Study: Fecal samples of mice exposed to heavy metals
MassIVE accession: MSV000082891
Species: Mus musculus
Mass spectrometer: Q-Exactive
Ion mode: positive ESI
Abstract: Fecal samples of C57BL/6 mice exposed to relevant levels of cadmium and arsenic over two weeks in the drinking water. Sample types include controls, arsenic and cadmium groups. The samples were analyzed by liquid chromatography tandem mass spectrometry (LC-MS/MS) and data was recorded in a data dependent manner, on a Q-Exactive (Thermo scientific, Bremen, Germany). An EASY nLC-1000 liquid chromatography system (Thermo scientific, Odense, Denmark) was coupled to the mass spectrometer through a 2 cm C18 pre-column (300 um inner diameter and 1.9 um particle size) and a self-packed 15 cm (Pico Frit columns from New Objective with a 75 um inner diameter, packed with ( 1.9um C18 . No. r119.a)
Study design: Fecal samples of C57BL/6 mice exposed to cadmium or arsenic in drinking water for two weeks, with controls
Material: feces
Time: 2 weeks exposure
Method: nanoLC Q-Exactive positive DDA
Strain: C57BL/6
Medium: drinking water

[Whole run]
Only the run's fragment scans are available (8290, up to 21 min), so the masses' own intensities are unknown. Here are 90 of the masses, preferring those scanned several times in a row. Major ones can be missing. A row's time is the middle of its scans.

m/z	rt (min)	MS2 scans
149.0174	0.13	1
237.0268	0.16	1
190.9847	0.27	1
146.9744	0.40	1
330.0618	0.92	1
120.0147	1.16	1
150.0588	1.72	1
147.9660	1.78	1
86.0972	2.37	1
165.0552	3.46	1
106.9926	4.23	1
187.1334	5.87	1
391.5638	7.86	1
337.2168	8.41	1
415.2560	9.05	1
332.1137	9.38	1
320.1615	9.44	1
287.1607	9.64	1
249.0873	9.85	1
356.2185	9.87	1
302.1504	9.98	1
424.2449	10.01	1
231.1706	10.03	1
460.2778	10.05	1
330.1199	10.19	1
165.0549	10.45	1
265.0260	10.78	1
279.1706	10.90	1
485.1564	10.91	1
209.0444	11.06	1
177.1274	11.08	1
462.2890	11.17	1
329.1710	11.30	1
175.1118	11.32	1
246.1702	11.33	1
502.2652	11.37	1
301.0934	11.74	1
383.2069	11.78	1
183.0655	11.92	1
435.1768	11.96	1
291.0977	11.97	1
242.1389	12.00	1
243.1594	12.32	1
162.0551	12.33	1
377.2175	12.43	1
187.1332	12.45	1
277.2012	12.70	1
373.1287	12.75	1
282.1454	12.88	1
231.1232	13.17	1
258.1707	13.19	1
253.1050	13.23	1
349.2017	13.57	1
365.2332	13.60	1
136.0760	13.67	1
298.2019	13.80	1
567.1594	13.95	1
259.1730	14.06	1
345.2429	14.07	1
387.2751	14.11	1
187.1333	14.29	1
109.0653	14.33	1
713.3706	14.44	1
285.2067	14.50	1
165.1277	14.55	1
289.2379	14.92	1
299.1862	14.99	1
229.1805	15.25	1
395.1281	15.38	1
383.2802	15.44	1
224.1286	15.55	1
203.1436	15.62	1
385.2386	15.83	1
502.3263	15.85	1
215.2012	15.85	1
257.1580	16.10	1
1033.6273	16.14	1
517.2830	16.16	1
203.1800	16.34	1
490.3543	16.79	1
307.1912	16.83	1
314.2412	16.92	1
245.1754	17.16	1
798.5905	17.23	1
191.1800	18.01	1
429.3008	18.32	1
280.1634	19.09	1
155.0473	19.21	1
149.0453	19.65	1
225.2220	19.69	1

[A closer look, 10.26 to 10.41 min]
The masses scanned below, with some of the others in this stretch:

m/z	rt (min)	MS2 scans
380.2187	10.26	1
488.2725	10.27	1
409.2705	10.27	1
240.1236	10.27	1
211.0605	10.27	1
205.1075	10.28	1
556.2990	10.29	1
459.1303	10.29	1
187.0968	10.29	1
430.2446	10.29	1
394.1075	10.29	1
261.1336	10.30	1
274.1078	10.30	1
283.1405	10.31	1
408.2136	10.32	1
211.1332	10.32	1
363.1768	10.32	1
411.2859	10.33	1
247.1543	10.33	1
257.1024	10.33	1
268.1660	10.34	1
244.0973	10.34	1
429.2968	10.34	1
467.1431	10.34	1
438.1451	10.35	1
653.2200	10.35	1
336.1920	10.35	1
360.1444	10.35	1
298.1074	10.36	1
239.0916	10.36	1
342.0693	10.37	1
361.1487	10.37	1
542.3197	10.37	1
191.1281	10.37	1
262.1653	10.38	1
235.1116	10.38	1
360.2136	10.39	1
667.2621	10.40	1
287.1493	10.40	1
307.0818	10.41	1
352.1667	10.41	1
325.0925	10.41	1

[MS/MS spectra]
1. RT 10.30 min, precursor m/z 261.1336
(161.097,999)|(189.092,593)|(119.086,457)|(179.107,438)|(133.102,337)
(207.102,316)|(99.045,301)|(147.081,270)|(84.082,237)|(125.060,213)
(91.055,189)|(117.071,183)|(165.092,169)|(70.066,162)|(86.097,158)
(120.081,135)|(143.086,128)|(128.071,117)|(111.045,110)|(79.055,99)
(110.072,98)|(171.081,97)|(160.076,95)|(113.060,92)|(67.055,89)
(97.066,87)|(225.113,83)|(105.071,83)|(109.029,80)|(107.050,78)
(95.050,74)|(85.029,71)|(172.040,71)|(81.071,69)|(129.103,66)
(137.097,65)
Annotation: Mass differences fit 3 H2O to 207.102. Fragments with one fitting formula: 120.081 C8H10N+, 110.072 C5H8N3+, 99.045 C5H7O2+, 97.066 C6H9O+, 95.050 C6H7O+, 86.097 C5H12N+, 85.029 C4H5O2+, 84.082 C5H10N+, 81.071 C6H9+, 79.055 C6H7+, 70.066 C4H8N+, 67.055 C5H7+. No formula scored well. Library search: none.

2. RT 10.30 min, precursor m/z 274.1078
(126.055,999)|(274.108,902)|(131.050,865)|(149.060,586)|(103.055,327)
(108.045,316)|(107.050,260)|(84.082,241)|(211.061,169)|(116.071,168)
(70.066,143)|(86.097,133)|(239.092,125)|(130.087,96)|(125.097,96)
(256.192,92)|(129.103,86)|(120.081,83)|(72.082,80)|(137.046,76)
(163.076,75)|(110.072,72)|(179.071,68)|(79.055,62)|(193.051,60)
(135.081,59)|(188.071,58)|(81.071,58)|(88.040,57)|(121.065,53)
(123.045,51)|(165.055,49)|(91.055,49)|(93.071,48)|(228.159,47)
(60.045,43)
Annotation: Ion formula probably C15H16NO4+.
Peaks:
60.045 C2H6NO+
70.066 C4H8N+
72.082 C4H10N+
79.055 C6H7+
81.071 C6H9+
84.082 C5H10N+
88.040 C3H6NO2+
91.055 C7H7+
93.071 C7H9+
103.055 C8H7+
107.050 C7H7O+
108.045 C6H6NO+
116.071 C5H10NO2+
120.081 C8H10N+
121.065 C8H9O+
123.045 C7H7O2+
126.055 C6H8NO2+
131.050 C9H7O+
135.081 C9H11O+
149.060 C9H9O2+
163.076 C10H11O2+
165.055 C9H9O3+
179.071 C10H11O3+ loss of C5H5NO
188.071 C11H10NO2+ loss of C4H6O2
193.051 C10H9O4+ loss of C5H7N
274.108 precursor

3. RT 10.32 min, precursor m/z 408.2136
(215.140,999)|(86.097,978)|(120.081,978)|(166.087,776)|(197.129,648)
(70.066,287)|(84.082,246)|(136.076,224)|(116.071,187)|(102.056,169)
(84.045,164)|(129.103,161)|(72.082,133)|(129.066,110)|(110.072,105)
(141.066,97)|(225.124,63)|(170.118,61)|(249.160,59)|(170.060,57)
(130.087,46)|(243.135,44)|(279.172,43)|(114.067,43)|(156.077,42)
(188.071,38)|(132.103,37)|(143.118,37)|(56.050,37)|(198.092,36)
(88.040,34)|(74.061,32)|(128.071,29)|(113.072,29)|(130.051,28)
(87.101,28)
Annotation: [M+H]+ of C20H29N3O6; a weak lead is Glu-Ile-Phe, CCC(C)C(NC(=O)C(N)CCC(=O)O)C(=O)NC(Cc1ccccc1)C(=O)O or something close to it. Class: Polypeptides.
Peaks:
70.066 C4H8N+
72.082 C4H10N+
84.045 C4H6NO+
84.082 C5H10N+
86.097 C5H12N+
102.056 C4H8NO2+
110.072 C5H8N3+
114.067 C4H8N3O+
116.071 C5H10NO2+
120.081 C8H10N+
129.066 C5H9N2O2+
129.103 C6H13N2O+
130.087 C6H12NO2+
136.076 C8H10NO+
141.066 C6H9N2O2+
156.077 C6H10N3O2+
166.087 C9H12NO2+
170.060 C11H8NO+
170.118 C9H16NO2+
197.129 C10H17N2O2+
215.140 C10H19N2O3+
225.124 C11H17N2O3+
243.135 C11H19N2O4+
279.172 C15H23N2O3+

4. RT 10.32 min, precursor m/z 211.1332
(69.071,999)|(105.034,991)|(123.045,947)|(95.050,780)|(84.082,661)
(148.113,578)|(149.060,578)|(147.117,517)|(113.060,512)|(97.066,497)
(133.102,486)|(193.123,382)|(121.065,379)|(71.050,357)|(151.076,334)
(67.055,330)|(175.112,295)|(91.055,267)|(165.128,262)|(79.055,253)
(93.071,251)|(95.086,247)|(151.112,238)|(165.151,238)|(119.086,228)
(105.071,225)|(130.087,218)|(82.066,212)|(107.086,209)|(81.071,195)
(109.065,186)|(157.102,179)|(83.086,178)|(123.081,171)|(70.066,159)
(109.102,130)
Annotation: Mass differences fit H2O to 193.123, 2 H2O to 175.112, CH2O2 to 165.128, CH2O2 + H2O to 147.117. Fragments with one fitting formula: 148.113 C10H14N+, 147.117 C11H15+, 133.102 C10H13+, 119.086 C9H11+, 113.060 C6H9O2+, 109.102 C8H13+, 109.065 C7H9O+, 107.086 C8H11+, 105.071 C8H9+, 97.066 C6H9O+, 95.086 C7H11+, 95.050 C6H7O+, 93.071 C7H9+, 91.055 C7H7+, 83.086 C6H11+, 81.071 C6H9+, 79.055 C6H7+, 71.050 C4H7O+, 69.071 C5H9+, 67.055 C5H7+. No formula scored well. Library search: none.

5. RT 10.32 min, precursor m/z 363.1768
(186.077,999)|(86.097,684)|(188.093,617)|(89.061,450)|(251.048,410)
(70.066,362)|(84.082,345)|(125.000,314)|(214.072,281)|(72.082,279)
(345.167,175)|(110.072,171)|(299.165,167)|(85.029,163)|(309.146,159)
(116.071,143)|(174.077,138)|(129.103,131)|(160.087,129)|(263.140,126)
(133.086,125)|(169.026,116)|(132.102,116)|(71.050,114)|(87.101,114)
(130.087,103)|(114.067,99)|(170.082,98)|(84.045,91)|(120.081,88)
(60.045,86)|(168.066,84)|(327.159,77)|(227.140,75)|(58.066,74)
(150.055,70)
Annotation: Mass differences fit H2O to 345.167, 3 H2O to 309.146. Fragments with one fitting formula: 160.087 C9H10N3+, 120.081 C8H10N+, 116.071 C5H10NO2+, 114.067 C4H8N3O+, 110.072 C5H8N3+, 89.061 C4H9O2+, 86.097 C5H12N+, 85.029 C4H5O2+, 84.082 C5H10N+, 84.045 C4H6NO+, 72.082 C4H10N+, 71.050 C4H7O+, 70.066 C4H8N+, 60.045 C2H6NO+, 58.066 C3H8N+. No formula scored well. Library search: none.

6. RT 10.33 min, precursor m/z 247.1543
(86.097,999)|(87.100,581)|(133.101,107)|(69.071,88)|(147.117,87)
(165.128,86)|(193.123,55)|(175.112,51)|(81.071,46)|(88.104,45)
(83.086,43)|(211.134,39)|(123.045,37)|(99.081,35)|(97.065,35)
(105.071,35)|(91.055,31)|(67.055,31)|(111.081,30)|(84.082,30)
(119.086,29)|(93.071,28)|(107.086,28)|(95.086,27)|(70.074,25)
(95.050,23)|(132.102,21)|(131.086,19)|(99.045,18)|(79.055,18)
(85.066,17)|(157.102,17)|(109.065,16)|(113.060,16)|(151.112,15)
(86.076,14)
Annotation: Fragments with one fitting formula: 86.097 C5H12N+, 69.071 C5H9+. No formula scored well. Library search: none.

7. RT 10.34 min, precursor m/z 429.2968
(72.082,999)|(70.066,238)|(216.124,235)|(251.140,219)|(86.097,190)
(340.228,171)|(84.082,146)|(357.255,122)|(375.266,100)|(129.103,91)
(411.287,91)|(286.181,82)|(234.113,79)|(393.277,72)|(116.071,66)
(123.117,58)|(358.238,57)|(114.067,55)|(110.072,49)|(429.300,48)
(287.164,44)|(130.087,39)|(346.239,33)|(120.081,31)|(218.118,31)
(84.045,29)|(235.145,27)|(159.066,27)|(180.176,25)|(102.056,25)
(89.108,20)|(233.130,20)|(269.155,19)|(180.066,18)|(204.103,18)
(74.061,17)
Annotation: Ion C22H41N2O6+, likely [M+H]+ of C22H40N2O6; structure open.
Peaks:
70.066 C4H8N+
72.082 C4H10N+
84.082 C5H10N+
86.097 C5H12N+
116.071 C5H10NO2+
123.117 C9H15+
129.103 C6H13N2O+
216.124 C10H18NO4+
234.113 C13H16NO3+
340.228 C22H30NO2+
357.255 C22H33N2O2+
358.238 C22H32NO3+
375.266 C22H35N2O3+ loss of 3 H2O
393.277 C22H37N2O4+ loss of 2 H2O
411.287 C22H39N2O5+ loss of H2O
429.300 precursor

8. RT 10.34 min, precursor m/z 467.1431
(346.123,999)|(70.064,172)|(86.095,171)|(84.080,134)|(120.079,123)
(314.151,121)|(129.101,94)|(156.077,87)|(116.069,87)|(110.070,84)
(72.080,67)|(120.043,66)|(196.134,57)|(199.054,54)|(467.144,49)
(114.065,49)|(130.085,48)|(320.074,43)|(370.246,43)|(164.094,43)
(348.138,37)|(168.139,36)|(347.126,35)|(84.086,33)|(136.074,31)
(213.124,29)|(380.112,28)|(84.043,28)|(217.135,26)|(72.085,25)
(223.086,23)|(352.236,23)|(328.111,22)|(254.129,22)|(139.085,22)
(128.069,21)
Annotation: Ion formula probably C20H27N4O5S2+.
Peaks:
156.077 C6H10N3O2+
196.134 C11H18NO2+
314.151 C17H20N3O3+
320.074 C11H18N3O4S2+
346.123 C17H20N3O3S+
467.144 precursor

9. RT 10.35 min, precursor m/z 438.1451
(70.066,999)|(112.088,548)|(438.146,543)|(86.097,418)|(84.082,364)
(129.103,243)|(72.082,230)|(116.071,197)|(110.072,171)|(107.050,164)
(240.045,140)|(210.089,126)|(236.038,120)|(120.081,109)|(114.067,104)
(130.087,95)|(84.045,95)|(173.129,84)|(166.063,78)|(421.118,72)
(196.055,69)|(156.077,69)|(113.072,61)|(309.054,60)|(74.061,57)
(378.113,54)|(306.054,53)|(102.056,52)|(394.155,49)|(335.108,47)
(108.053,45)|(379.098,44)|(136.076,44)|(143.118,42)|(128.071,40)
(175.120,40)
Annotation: Fragments with one fitting formula: 156.077 C6H10N3O2+, 129.103 C6H13N2O+, 120.081 C8H10N+, 116.071 C5H10NO2+, 114.067 C4H8N3O+, 113.072 C5H9N2O+, 112.088 C5H10N3+, 110.072 C5H8N3+, 107.050 C7H7O+, 102.056 C4H8NO2+, 86.097 C5H12N+, 84.082 C5H10N+, 84.045 C4H6NO+, 74.061 C3H8NO+, 72.082 C4H10N+, 70.066 C4H8N+. Candidate ion formulas, none certain: C26H20N3O4+ 0.46; C18H24N5O6S+ 0.31; C21H21ClN7O2+ 0.14. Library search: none.

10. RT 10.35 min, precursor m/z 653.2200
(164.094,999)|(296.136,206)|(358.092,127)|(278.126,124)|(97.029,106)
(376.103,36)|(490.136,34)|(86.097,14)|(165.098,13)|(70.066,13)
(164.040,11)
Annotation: [M+H]+ of C24H33N10O10P; a weak lead is CN(C)c1ncnc2c1ncn2C1OC(COP(=O)(O)OCC2OC(n3cnc4c(N(C)C)ncnc43)C(O)C2O)C(O)C1O or something close to it. Class: Purine nucleotides.
Possible structures for C24H33N10O10P [M+H]+ (probability):
CN(C)c1ncnc2c1ncn2C1OC(COP(=O)(O)OCC2OC(n3cnc4c(N(C)C)ncnc43)C(O)C2O)C(O)C1O: 0.35
CN(C)c1ncnc2c1ncn2C1OC(COP(=O)(O)OC2C(CO)OC(n3cnc4c(N(C)C)ncnc43)C2O)C(O)C1O (in silico): 0.05
CN(C)c1ncnc2c1ncn2C1OC(COP(=O)(O)OC2C(O)C(CO)OC2n2cnc3c(N(C)C)ncnc32)C(O)C1O (in silico): 0.05
something else: 0.55
Peaks:
97.029 C5H5O2+

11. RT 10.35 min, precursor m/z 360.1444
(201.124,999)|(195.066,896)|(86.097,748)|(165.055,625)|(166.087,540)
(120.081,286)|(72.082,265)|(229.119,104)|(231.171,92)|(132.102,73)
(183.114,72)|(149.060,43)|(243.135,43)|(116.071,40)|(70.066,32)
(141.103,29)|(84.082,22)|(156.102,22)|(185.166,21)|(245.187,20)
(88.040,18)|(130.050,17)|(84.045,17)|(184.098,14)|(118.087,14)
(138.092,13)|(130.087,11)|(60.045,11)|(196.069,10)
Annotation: Ion C19H22NO6+, likely [M+H]+ of C19H21NO6; structure open.
Peaks:
72.082 C4H10N+
86.097 C5H12N+
120.081 C8H10N+
132.102 C6H14NO2+
149.060 C9H9O2+
165.055 C9H9O3+
166.087 C9H12NO2+
195.066 C10H11O4+

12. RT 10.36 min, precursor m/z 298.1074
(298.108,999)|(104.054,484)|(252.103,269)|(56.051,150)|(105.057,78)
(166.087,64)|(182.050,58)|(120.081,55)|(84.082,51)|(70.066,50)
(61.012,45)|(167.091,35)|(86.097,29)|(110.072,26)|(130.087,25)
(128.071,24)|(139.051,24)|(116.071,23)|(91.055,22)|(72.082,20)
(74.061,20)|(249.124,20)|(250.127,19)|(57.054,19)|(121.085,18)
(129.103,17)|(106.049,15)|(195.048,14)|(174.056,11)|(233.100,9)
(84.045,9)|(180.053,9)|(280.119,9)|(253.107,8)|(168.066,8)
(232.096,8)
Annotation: Mass differences fit CH2O2 to 252.103. Candidate ion formulas, none certain: C9H20N3O6S+ 0.66. The first would be C9H19N3O6S as [M+H]+. If C9H20N3O6S+: fragment formulas: 252.103 C8H18N3O4S+, 139.051 C6H7N2O2+, 130.087 C6H12NO2+, 128.071 C6H10NO2+, 120.081 C8H10N+, 116.071 C5H10NO2+, 110.072 C5H8N3+, 104.054 C4H10NS+, 91.055 C7H7+, 86.097 C5H12N+, 84.082 C5H10N+, 74.061 C3H8NO+, 72.082 C4H10N+, 70.066 C4H8N+, 61.012 C2H5S+, 56.051 C3H6N+. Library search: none.

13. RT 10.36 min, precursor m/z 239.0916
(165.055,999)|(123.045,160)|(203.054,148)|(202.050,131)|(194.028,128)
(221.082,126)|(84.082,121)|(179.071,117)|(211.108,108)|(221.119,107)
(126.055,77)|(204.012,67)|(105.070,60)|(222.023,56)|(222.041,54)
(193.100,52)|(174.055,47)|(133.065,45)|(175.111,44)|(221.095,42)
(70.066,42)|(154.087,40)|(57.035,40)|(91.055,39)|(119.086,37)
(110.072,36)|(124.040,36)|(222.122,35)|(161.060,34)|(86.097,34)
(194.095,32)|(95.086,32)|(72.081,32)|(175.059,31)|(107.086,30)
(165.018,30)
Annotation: Mass differences fit H2O to 221.082, C2H4O2 to 179.071. Fragments with one fitting formula: 105.070 C8H9+, 84.082 C5H10N+. No formula scored well. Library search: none.

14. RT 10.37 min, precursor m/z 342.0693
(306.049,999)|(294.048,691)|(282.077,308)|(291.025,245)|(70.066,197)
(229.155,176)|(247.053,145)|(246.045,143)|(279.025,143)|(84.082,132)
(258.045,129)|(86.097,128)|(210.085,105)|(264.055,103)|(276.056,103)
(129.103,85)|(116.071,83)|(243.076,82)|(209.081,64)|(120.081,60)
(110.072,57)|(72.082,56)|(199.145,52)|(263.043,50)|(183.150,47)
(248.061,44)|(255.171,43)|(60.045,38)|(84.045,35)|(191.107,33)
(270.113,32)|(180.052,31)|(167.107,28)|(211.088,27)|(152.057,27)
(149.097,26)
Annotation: Mass differences fit 2 H2O to 306.049. Fragments with one fitting formula: 120.081 C8H10N+, 116.071 C5H10NO2+, 110.072 C5H8N3+, 86.097 C5H12N+, 84.082 C5H10N+, 72.082 C4H10N+, 70.066 C4H8N+. No formula scored well. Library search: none.

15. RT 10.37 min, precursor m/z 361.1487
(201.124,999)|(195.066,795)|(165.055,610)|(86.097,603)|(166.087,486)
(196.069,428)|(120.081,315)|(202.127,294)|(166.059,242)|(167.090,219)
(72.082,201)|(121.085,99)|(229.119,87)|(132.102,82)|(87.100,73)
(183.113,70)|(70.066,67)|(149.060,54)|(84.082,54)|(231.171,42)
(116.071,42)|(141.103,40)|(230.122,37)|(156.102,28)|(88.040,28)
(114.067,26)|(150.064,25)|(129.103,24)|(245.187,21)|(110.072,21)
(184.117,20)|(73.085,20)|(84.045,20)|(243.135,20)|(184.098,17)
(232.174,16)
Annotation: Ion C19H22NO6+, likely [M+H]+ of C19H21NO6; structure open. What was isolated is the M+1 isotope of that ion.

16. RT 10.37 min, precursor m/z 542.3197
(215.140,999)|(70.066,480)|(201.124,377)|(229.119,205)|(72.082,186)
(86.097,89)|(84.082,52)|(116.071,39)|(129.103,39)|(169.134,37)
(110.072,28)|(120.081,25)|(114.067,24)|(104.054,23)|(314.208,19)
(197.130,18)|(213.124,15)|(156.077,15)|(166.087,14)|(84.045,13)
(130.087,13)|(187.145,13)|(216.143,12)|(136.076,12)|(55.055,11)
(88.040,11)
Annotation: [M+H]+ of C25H43N5O8; a weak lead is CC(C)CC(N)C(=O)NC(CC(=O)O)C(=O)NC(C(=O)N1CCCC1C(=O)NC(C(=O)O)C(C)C)C(C)C or something close to it.
Possible structures for C25H43N5O8 [M+H]+ (probability):
CC(C)CC(N)C(=O)NC(CC(=O)O)C(=O)NC(C(=O)N1CCCC1C(=O)NC(C(=O)O)C(C)C)C(C)C: 0.11
CC(C)CC(NC(=O)C(N)CC(=O)O)C(=O)NC(C(=O)N1CCCC1C(=O)NC(C(=O)O)C(C)C)C(C)C (in silico): 0.05
CCC(C)C(NC(=O)C(N)CC(=O)O)C(=O)NC(C(=O)N1CCCC1C(=O)NC(C(=O)O)C(C)C)C(C)C (in silico): 0.03
something else: 0.81
Peaks:
70.066 C4H8N+
72.082 C4H10N+
84.082 C5H10N+
86.097 C5H12N+
201.124 C9H17N2O3+
215.140 C10H19N2O3+
229.119 C10H17N2O4+

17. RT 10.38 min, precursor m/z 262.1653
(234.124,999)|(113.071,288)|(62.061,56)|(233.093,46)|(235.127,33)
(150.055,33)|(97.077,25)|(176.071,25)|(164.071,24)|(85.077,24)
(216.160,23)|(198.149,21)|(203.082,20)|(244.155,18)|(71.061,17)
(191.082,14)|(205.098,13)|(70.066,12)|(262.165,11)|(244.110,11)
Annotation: Ion formula C12H24NO5+; adduct and structure open. A better scan would help confirm this. Much of the strong signal is not assigned to this ion.

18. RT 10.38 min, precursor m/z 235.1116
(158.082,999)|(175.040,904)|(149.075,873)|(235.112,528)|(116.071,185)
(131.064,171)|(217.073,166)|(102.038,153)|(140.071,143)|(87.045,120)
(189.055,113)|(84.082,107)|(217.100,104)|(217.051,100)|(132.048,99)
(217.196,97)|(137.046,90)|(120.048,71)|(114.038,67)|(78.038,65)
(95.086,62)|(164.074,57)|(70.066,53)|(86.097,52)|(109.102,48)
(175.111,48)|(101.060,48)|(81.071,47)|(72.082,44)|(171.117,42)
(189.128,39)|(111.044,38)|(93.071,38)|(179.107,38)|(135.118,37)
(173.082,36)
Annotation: Ion formula probably C9H19N2O3S+. The call may need more than this one scan.
Peaks:
70.066 C4H8N+
72.082 C4H10N+
78.038 C2H8NS+
81.071 C6H9+
84.082 C5H10N+
86.097 C5H12N+
87.045 C4H7O2+
95.086 C7H11+
101.060 C5H9O2+
102.038 C4H8NS+
109.102 C8H13+
114.038 C5H8NS+
116.071 C5H10NO2+
120.048 C4H10NOS+
131.064 C5H11N2S+
132.048 C5H10NOS+
140.071 C7H10NO2+
149.075 C5H13N2OS+ loss of C4H6O2
158.082 C7H12NO3+ loss of C2H7NS
164.074 C6H14NO2S+ loss of C3H5NO
235.112 precursor

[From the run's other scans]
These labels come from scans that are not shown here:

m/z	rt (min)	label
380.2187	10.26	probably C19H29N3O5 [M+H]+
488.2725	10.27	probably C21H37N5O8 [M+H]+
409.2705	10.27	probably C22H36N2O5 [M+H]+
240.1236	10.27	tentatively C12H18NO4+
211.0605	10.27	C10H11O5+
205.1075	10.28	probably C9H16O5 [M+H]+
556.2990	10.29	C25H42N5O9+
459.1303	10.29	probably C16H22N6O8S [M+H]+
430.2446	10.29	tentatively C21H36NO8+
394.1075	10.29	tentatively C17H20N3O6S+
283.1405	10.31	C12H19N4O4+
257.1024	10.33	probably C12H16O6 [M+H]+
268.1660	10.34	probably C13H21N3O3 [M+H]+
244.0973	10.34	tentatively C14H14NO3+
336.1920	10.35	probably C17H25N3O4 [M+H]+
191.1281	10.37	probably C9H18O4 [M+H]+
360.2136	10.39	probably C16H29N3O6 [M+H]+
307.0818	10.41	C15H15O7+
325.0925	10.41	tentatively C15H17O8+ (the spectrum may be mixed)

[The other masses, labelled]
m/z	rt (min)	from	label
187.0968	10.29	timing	probably [M+H-H2O]+ of the molecule that gives 205.1075 (C9H16O5)
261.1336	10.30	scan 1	no label
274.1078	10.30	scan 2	tentatively C15H16NO4+
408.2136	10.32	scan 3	tentatively Glu-Ile-Phe or an isomer, C20H29N3O6 [M+H]+
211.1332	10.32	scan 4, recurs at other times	no label (perhaps background, or a peak's tail)
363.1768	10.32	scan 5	no label
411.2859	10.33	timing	probably [M+H-H2O]+ of the molecule that gives 429.2968 (C22H40N2O6)
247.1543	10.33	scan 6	no label
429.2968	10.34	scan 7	probably C22H40N2O6 [M+H]+
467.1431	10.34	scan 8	tentatively C20H27N4O5S2+
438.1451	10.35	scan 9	no label
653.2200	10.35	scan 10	tentatively CN(C)c1ncnc2c1ncn2C1OC(COP(=O)(O)OCC2OC(n3cnc4c(N(C)C)ncnc43)C(O)C2O)C(O)C1O or an isomer, C24H33N10O10P [M+H]+
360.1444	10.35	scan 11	probably C19H21NO6 [M+H]+
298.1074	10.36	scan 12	no label
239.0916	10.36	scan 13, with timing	probably [M+H-H2O]+ of the molecule that gives 257.1024 (C12H16O6)
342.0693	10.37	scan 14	no label
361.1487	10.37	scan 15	perhaps an isotope peak of C19H22NO6+
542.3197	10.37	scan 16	tentatively CC(C)CC(N)C(=O)NC(CC(=O)O)C(=O)NC(C(=O)N1CCCC1C(=O)NC(C(=O)O)C(C)C)C(C)C or an isomer, C25H43N5O8 [M+H]+
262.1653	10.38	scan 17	probably C12H24NO5+ (the spectrum may be mixed)
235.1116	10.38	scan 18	tentatively C9H19N2O3S+
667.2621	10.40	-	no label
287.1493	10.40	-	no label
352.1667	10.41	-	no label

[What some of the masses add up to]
- At 10.28 min, 2 masses probably come from one molecule, C9H16O5: 205.1075 [M+H]+ and 187.0968 [M+H-H2O]+.
- At 10.33 min, 2 masses probably come from one molecule, C12H16O6: 257.1024 [M+H]+ and 239.0916 [M+H-H2O]+.
- At 10.34 min, 2 masses probably come from one molecule, C22H40N2O6: 429.2968 [M+H]+ and 411.2859 [M+H-H2O]+.